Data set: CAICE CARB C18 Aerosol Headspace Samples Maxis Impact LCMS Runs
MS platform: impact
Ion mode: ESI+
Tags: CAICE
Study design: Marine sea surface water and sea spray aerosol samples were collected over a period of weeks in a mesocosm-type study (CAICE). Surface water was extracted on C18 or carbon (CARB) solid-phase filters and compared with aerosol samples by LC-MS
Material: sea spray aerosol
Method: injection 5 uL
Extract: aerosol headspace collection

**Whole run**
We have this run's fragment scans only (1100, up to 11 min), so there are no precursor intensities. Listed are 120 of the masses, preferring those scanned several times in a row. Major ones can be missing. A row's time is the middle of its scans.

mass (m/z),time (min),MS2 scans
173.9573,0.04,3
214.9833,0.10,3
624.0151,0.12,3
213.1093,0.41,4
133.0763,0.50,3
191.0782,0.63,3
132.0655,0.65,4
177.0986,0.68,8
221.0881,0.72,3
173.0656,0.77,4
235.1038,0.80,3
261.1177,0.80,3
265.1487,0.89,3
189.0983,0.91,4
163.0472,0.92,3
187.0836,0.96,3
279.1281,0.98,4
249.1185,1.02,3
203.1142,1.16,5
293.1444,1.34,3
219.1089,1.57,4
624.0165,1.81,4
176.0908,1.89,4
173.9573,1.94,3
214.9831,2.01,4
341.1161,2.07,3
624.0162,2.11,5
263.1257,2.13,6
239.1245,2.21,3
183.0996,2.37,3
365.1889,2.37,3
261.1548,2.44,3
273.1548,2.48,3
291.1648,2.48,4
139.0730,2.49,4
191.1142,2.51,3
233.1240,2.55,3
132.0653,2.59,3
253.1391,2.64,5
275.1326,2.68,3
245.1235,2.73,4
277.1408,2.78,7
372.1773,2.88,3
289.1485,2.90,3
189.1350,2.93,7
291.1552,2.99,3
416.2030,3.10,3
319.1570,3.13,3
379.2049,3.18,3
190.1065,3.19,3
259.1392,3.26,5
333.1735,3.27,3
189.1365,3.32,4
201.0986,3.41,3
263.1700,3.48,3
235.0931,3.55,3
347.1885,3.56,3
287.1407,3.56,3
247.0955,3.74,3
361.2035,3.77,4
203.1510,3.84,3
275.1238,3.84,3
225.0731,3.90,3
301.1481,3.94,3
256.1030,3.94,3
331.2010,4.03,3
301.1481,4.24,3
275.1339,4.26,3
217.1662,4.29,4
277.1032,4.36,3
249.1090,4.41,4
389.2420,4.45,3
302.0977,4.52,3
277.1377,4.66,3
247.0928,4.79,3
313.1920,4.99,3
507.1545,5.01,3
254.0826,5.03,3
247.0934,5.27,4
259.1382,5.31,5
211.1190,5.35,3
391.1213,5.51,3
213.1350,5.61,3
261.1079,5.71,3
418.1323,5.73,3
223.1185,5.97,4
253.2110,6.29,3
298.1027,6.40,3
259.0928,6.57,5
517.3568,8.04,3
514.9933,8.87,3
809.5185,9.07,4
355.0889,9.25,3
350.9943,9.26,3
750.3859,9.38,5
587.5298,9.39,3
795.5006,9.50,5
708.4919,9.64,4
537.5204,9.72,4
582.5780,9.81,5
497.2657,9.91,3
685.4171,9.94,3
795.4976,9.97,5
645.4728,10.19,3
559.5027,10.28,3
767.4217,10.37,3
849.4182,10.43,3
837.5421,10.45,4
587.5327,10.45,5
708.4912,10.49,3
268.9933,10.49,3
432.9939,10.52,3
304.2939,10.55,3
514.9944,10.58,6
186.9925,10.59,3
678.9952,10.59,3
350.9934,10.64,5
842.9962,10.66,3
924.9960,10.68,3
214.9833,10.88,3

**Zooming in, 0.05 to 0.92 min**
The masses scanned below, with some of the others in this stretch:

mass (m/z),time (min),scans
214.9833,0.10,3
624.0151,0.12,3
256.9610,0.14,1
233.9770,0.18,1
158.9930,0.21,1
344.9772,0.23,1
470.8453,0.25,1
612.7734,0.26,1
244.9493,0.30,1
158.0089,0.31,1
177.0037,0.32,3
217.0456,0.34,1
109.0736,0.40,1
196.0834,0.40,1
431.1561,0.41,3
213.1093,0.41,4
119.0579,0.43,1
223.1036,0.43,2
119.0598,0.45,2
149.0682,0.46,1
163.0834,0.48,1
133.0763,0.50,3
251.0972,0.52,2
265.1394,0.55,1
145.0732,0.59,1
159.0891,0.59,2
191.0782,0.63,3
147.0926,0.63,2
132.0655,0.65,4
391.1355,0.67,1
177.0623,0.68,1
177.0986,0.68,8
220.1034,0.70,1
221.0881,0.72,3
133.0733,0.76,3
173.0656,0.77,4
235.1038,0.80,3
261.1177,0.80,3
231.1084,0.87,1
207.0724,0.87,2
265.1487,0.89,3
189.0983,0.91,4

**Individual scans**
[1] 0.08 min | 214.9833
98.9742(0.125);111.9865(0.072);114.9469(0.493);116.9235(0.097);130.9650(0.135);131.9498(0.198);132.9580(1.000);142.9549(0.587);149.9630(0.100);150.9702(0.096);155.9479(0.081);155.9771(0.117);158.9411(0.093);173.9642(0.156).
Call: Reads as inorganic or metal-containing ion. (p = 0.80)

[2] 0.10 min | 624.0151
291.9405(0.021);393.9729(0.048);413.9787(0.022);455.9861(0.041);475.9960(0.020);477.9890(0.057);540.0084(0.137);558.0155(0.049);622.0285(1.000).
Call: Reads as inorganic or metal-containing ion. This scan alone may not settle the call. (p = 0.72)

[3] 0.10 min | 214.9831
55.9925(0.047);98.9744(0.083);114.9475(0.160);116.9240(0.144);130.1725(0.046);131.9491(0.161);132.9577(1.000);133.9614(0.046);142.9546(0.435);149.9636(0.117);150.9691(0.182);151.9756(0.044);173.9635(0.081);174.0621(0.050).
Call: Reads as inorganic or metal-containing ion. (p = 0.80)

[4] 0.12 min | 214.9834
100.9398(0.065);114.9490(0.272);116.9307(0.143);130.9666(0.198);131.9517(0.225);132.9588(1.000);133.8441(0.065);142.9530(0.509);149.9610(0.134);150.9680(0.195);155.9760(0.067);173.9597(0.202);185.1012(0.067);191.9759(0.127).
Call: Reads as inorganic or metal-containing ion. (p = 0.80)

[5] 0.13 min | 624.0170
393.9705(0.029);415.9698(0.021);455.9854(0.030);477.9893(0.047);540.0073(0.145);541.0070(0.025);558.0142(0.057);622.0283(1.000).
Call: Reads as inorganic or metal-containing ion. This scan alone may not settle the call. (p = 0.75)

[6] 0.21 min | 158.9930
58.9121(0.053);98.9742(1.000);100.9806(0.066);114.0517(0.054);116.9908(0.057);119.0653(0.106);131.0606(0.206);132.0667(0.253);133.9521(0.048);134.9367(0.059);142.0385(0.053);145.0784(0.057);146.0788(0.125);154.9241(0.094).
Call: Reads as inorganic or metal-containing ion. This scan alone may not settle the call. (p = 0.62)

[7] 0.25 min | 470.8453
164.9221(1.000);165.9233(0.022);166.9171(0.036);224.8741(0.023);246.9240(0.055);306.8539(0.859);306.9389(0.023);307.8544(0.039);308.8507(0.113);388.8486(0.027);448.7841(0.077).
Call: Reads as inorganic or metal-containing ion. (p = 0.80)

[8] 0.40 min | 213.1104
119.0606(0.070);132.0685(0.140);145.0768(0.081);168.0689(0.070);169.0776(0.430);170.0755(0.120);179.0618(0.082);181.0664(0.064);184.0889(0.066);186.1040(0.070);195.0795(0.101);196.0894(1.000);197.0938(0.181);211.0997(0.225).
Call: Likely formula C12H12N4 ([M+H]+, ion C12H13N4+). Some main peaks are unassigned, so the spectrum may be mixed.

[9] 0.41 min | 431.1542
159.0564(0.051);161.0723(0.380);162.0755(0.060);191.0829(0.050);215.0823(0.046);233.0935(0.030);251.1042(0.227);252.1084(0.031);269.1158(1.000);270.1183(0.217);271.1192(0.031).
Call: Candidate ion formulas, none certain: C20H23N4O7+ 0.16; C23H24N2NaO5+ 0.11. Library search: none.

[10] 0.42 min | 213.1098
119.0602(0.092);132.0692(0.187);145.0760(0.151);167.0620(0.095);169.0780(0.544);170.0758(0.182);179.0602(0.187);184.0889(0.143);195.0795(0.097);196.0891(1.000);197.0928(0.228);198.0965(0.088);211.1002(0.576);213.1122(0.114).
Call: Likely formula C12H12N4 ([M+H]+, ion C12H13N4+). (p = 0.88).
Peak formulas, by exact mass: 119.0602 C7H7N2+ (C5H6N2 lost) | 167.0620 C11H7N2+ (CH6N2 lost) | 169.0780 C11H9N2+ (CH4N2 lost) | 184.0889 C11H10N3+ (CH3N lost) | 196.0891 C12H10N3+ (NH3 lost) | 213.1122 precursor

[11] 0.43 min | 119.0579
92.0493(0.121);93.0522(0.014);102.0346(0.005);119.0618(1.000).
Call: Likely formula C7H6N2 ([M+H]+, ion C7H7N2+). (p = 0.90).
Peak formulas, by exact mass: 92.0493 C6H6N+ (HCN lost) | 102.0346 C7H4N+ (NH3 lost) | 119.0618 precursor
Ranked candidates for C7H6N2 [M+H]+: Indazole, c1ccc2[nH]ncc2c1: 0.07 | 7-Azaindole, c1cnc2[nH]ccc2c1: 0.04 | not listed: 0.89

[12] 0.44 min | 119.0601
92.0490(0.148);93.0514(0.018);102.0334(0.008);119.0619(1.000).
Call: Likely formula C7H6N2 ([M+H]+, ion C7H7N2+). This scan alone may not settle the call. (p = 0.92).
Peak formulas, by exact mass: 92.0490 C6H6N+ (HCN lost) | 102.0334 C7H4N+ (NH3 lost) | 119.0619 precursor

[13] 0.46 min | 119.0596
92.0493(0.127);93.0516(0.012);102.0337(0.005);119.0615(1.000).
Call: Likely formula C7H6N2 ([M+H]+, ion C7H7N2+). (p = 0.99).
Peak formulas, by exact mass: 92.0493 C6H6N+ (HCN lost) | 119.0615 precursor
Ranked candidates for C7H6N2 [M+H]+: 4-Aminobenzonitrile, N#Cc1ccc(N)cc1: 0.07 | 3-Aminobenzonitril, N#Cc1cccc(N)c1: 0.04 | not listed: 0.89

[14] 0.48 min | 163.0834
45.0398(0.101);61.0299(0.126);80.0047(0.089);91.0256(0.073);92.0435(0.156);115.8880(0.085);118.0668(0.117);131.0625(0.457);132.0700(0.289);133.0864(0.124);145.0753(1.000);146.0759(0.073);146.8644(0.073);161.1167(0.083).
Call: Ion formula probably C7H12N2NaO+. Another ion of the same compound would help confirm this.

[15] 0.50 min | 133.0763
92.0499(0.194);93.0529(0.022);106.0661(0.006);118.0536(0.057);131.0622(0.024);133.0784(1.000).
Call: Candidate ion formulas, none certain: C8H9N2+ 0.71. The first would be C8H8N2 as [M+H]+. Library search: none.

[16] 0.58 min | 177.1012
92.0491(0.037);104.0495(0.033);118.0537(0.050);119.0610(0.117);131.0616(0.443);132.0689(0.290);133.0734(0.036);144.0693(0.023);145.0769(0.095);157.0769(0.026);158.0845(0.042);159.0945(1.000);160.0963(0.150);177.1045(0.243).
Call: Likely formula C10H12N2O ([M+H]+, ion C10H13N2O+).

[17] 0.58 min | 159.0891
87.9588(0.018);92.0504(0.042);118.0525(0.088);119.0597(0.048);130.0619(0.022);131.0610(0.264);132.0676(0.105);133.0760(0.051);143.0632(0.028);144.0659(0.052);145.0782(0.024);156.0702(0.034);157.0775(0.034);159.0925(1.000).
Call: Ion formula probably C10H11N2+. Another ion of the same compound would help confirm this. (p = 0.70).
Peak formulas, by exact mass: 92.0504 C6H6N+ (C4H5N lost) | 119.0597 C7H7N2+ (C3H4 lost) | 133.0760 C8H9N2+ (C2H2 lost) | 159.0925 precursor

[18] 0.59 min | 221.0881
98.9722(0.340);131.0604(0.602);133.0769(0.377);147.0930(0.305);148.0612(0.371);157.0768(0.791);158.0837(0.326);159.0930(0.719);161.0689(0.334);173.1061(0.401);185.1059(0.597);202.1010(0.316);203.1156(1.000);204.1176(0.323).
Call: Precursor loses C2H4O2 to 161.0689. No confident formula. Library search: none.

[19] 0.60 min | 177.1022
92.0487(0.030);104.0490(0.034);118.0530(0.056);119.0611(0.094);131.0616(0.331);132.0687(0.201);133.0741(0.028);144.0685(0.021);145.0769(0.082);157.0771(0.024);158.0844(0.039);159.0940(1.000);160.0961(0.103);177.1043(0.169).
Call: Ion formula probably C10H13N2O+. This scan alone may not settle the call.

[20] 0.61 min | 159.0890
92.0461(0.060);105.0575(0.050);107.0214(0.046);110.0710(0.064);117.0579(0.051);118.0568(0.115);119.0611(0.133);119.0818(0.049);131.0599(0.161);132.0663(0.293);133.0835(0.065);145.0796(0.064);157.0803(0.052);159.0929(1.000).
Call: Ion formula probably C10H11N2+. Another ion of the same compound would help confirm this.

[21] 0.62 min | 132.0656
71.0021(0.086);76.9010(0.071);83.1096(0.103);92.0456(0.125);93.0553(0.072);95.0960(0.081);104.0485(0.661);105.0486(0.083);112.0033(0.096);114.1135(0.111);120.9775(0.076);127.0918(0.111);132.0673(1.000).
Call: Candidate ion formulas, none certain: C5H10NO3+ 0.23. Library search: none.

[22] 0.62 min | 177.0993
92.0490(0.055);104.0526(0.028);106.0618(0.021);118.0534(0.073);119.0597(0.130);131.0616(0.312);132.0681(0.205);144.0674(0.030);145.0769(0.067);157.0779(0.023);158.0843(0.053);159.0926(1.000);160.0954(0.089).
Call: Likely formula C10H12N2O ([M+H]+, ion C10H13N2O+). (p = 0.90).
Peak formulas, by exact mass: 92.0490 C6H6N+ (C4H7NO lost) | 119.0597 C7H7N2+ (C3H6O lost) | 159.0926 C10H11N2+ (H2O lost)
Ranked candidates for C10H12N2O [M+H]+: 3-(1H-benzimidazol-2-yl)propan-1-ol, OCCCc1nc2ccccc2[nH]1: 0.45 | not listed: 0.55

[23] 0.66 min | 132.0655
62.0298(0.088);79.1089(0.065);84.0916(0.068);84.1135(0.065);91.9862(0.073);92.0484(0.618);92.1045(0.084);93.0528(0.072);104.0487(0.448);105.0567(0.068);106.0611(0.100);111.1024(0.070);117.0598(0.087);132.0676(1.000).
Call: Candidate ion formulas, none certain: C5H10NO3+ 0.18. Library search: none.

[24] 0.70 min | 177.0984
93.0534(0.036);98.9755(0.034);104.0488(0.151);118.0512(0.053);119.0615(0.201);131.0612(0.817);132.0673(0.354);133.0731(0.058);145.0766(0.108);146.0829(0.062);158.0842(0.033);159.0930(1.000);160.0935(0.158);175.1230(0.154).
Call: Likely formula C10H12N2O ([M+H]+, ion C10H13N2O+). (p = 0.88).
Peak formulas, by exact mass: 104.0488 C7H6N+ (C3H7NO lost) | 119.0615 C7H7N2+ (C3H6O lost) | 159.0930 C10H11N2+ (H2O lost)
Ranked candidates for C10H12N2O [M+H]+: 3-(1H-benzimidazol-2-yl)propan-1-ol, OCCCc1nc2ccccc2[nH]1: 0.45 | not listed: 0.55

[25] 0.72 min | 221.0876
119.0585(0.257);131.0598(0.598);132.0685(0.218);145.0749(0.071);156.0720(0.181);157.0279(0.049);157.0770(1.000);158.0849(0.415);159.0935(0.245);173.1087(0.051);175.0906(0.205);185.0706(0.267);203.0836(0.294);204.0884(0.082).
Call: Candidate ion formulas, none certain: C9H12F3N2O+ 0.11. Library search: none.

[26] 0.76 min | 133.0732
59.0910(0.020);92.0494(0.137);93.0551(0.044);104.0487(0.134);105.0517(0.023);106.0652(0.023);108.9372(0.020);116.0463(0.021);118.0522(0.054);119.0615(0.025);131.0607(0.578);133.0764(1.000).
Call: Likely formula C8H8N2 ([M+H]+, ion C8H9N2+).

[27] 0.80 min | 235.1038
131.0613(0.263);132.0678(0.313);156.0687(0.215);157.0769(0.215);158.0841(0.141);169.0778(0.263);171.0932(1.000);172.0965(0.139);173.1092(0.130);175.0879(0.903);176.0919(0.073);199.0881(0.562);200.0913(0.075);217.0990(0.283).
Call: Ion formula probably C12H15N2O3+. This scan alone may not settle the call. (p = 0.57).
Peak formulas, by exact mass: 157.0769 C10H9N2+ (C2H6O3 lost) | 169.0778 C11H9N2+ | 171.0932 C11H11N2+ (CH2O2 + H2O lost) | 173.1092 C11H13N2+ (CH2O3 lost) | 175.0879 C10H11N2O+ (C2H4O2 lost) | 199.0881 C12H11N2O+ (2 H2O lost) | 217.0990 C12H13N2O2+ (H2O lost)

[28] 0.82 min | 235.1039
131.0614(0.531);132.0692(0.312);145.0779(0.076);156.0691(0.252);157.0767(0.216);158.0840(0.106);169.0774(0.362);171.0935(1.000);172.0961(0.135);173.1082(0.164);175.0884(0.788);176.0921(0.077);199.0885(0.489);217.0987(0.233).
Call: Ion formula probably C12H15N2O3+. This scan alone may not settle the call. (p = 0.65).
Peak formulas, by exact mass: 157.0767 C10H9N2+ (C2H6O3 lost) | 169.0774 C11H9N2+ | 171.0935 C11H11N2+ (CH2O2 + H2O lost) | 173.1082 C11H13N2+ (CH2O3 lost) | 175.0884 C10H11N2O+ (C2H4O2 lost) | 199.0885 C12H11N2O+ (2 H2O lost) | 217.0987 C12H13N2O2+ (H2O lost)

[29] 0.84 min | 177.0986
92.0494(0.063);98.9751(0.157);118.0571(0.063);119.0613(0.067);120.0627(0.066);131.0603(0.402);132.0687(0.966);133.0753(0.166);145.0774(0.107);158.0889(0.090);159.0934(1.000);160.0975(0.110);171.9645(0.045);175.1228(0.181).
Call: Likely formula C10H12N2O ([M+H]+, ion C10H13N2O+). (p = 0.86).
Peak formulas, by exact mass: 92.0494 C6H6N+ (C4H7NO lost) | 119.0613 C7H7N2+ (C3H6O lost) | 133.0753 C8H9N2+ (C2H4O lost) | 159.0934 C10H11N2+ (H2O lost)
Ranked candidates for C10H12N2O [M+H]+: 3-(1H-benzimidazol-2-yl)propan-1-ol, OCCCc1nc2ccccc2[nH]1: 0.45 | not listed: 0.55

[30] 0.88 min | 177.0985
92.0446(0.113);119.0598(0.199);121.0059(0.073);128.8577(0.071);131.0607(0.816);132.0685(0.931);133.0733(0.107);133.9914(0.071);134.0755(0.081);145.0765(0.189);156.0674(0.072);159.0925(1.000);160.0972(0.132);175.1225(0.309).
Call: Likely formula C10H12N2O ([M+H]+, ion C10H13N2O+). (p = 0.86).
Peak formulas, by exact mass: 119.0598 C7H7N2+ (C3H6O lost) | 159.0925 C10H11N2+ (H2O lost)
Ranked candidates for C10H12N2O [M+H]+: 3-(1H-benzimidazol-2-yl)propan-1-ol, OCCCc1nc2ccccc2[nH]1: 0.45 | not listed: 0.55

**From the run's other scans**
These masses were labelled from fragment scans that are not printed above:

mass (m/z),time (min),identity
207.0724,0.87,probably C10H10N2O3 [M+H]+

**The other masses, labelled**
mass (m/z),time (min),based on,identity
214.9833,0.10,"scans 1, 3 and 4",probably an inorganic or metal-containing ion
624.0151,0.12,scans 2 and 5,probably an inorganic or metal-containing ion
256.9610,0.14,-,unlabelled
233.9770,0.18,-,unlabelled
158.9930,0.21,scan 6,probably an inorganic or metal-containing ion
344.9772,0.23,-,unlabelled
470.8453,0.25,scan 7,probably an inorganic or metal-containing ion
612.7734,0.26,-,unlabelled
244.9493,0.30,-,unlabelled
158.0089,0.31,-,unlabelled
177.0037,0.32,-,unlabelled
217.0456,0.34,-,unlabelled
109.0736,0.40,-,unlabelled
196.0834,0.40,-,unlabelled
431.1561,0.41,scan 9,unlabelled
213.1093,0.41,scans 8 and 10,probably C12H12N4 [M+H]+ (the spectrum may be mixed)
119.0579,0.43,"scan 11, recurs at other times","probably C7H6N2 [M+H]+ (perhaps background, or a peak's tail)"
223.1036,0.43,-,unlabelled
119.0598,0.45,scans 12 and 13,probably C7H6N2 [M+H]+
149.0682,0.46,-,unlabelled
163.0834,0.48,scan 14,tentatively C7H12N2NaO+
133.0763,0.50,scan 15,unlabelled
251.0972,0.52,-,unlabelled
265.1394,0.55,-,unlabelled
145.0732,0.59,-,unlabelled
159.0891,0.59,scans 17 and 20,tentatively C10H11N2+
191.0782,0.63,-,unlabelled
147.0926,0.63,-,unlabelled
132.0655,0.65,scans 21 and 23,unlabelled
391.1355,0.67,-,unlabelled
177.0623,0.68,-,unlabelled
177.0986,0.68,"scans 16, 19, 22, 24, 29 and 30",probably C10H12N2O [M+H]+
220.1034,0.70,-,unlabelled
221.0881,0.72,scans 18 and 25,unlabelled
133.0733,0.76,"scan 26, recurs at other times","probably C8H8N2 [M+H]+ (perhaps background, or a peak's tail)"
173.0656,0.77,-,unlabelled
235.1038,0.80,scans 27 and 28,tentatively C12H15N2O3+
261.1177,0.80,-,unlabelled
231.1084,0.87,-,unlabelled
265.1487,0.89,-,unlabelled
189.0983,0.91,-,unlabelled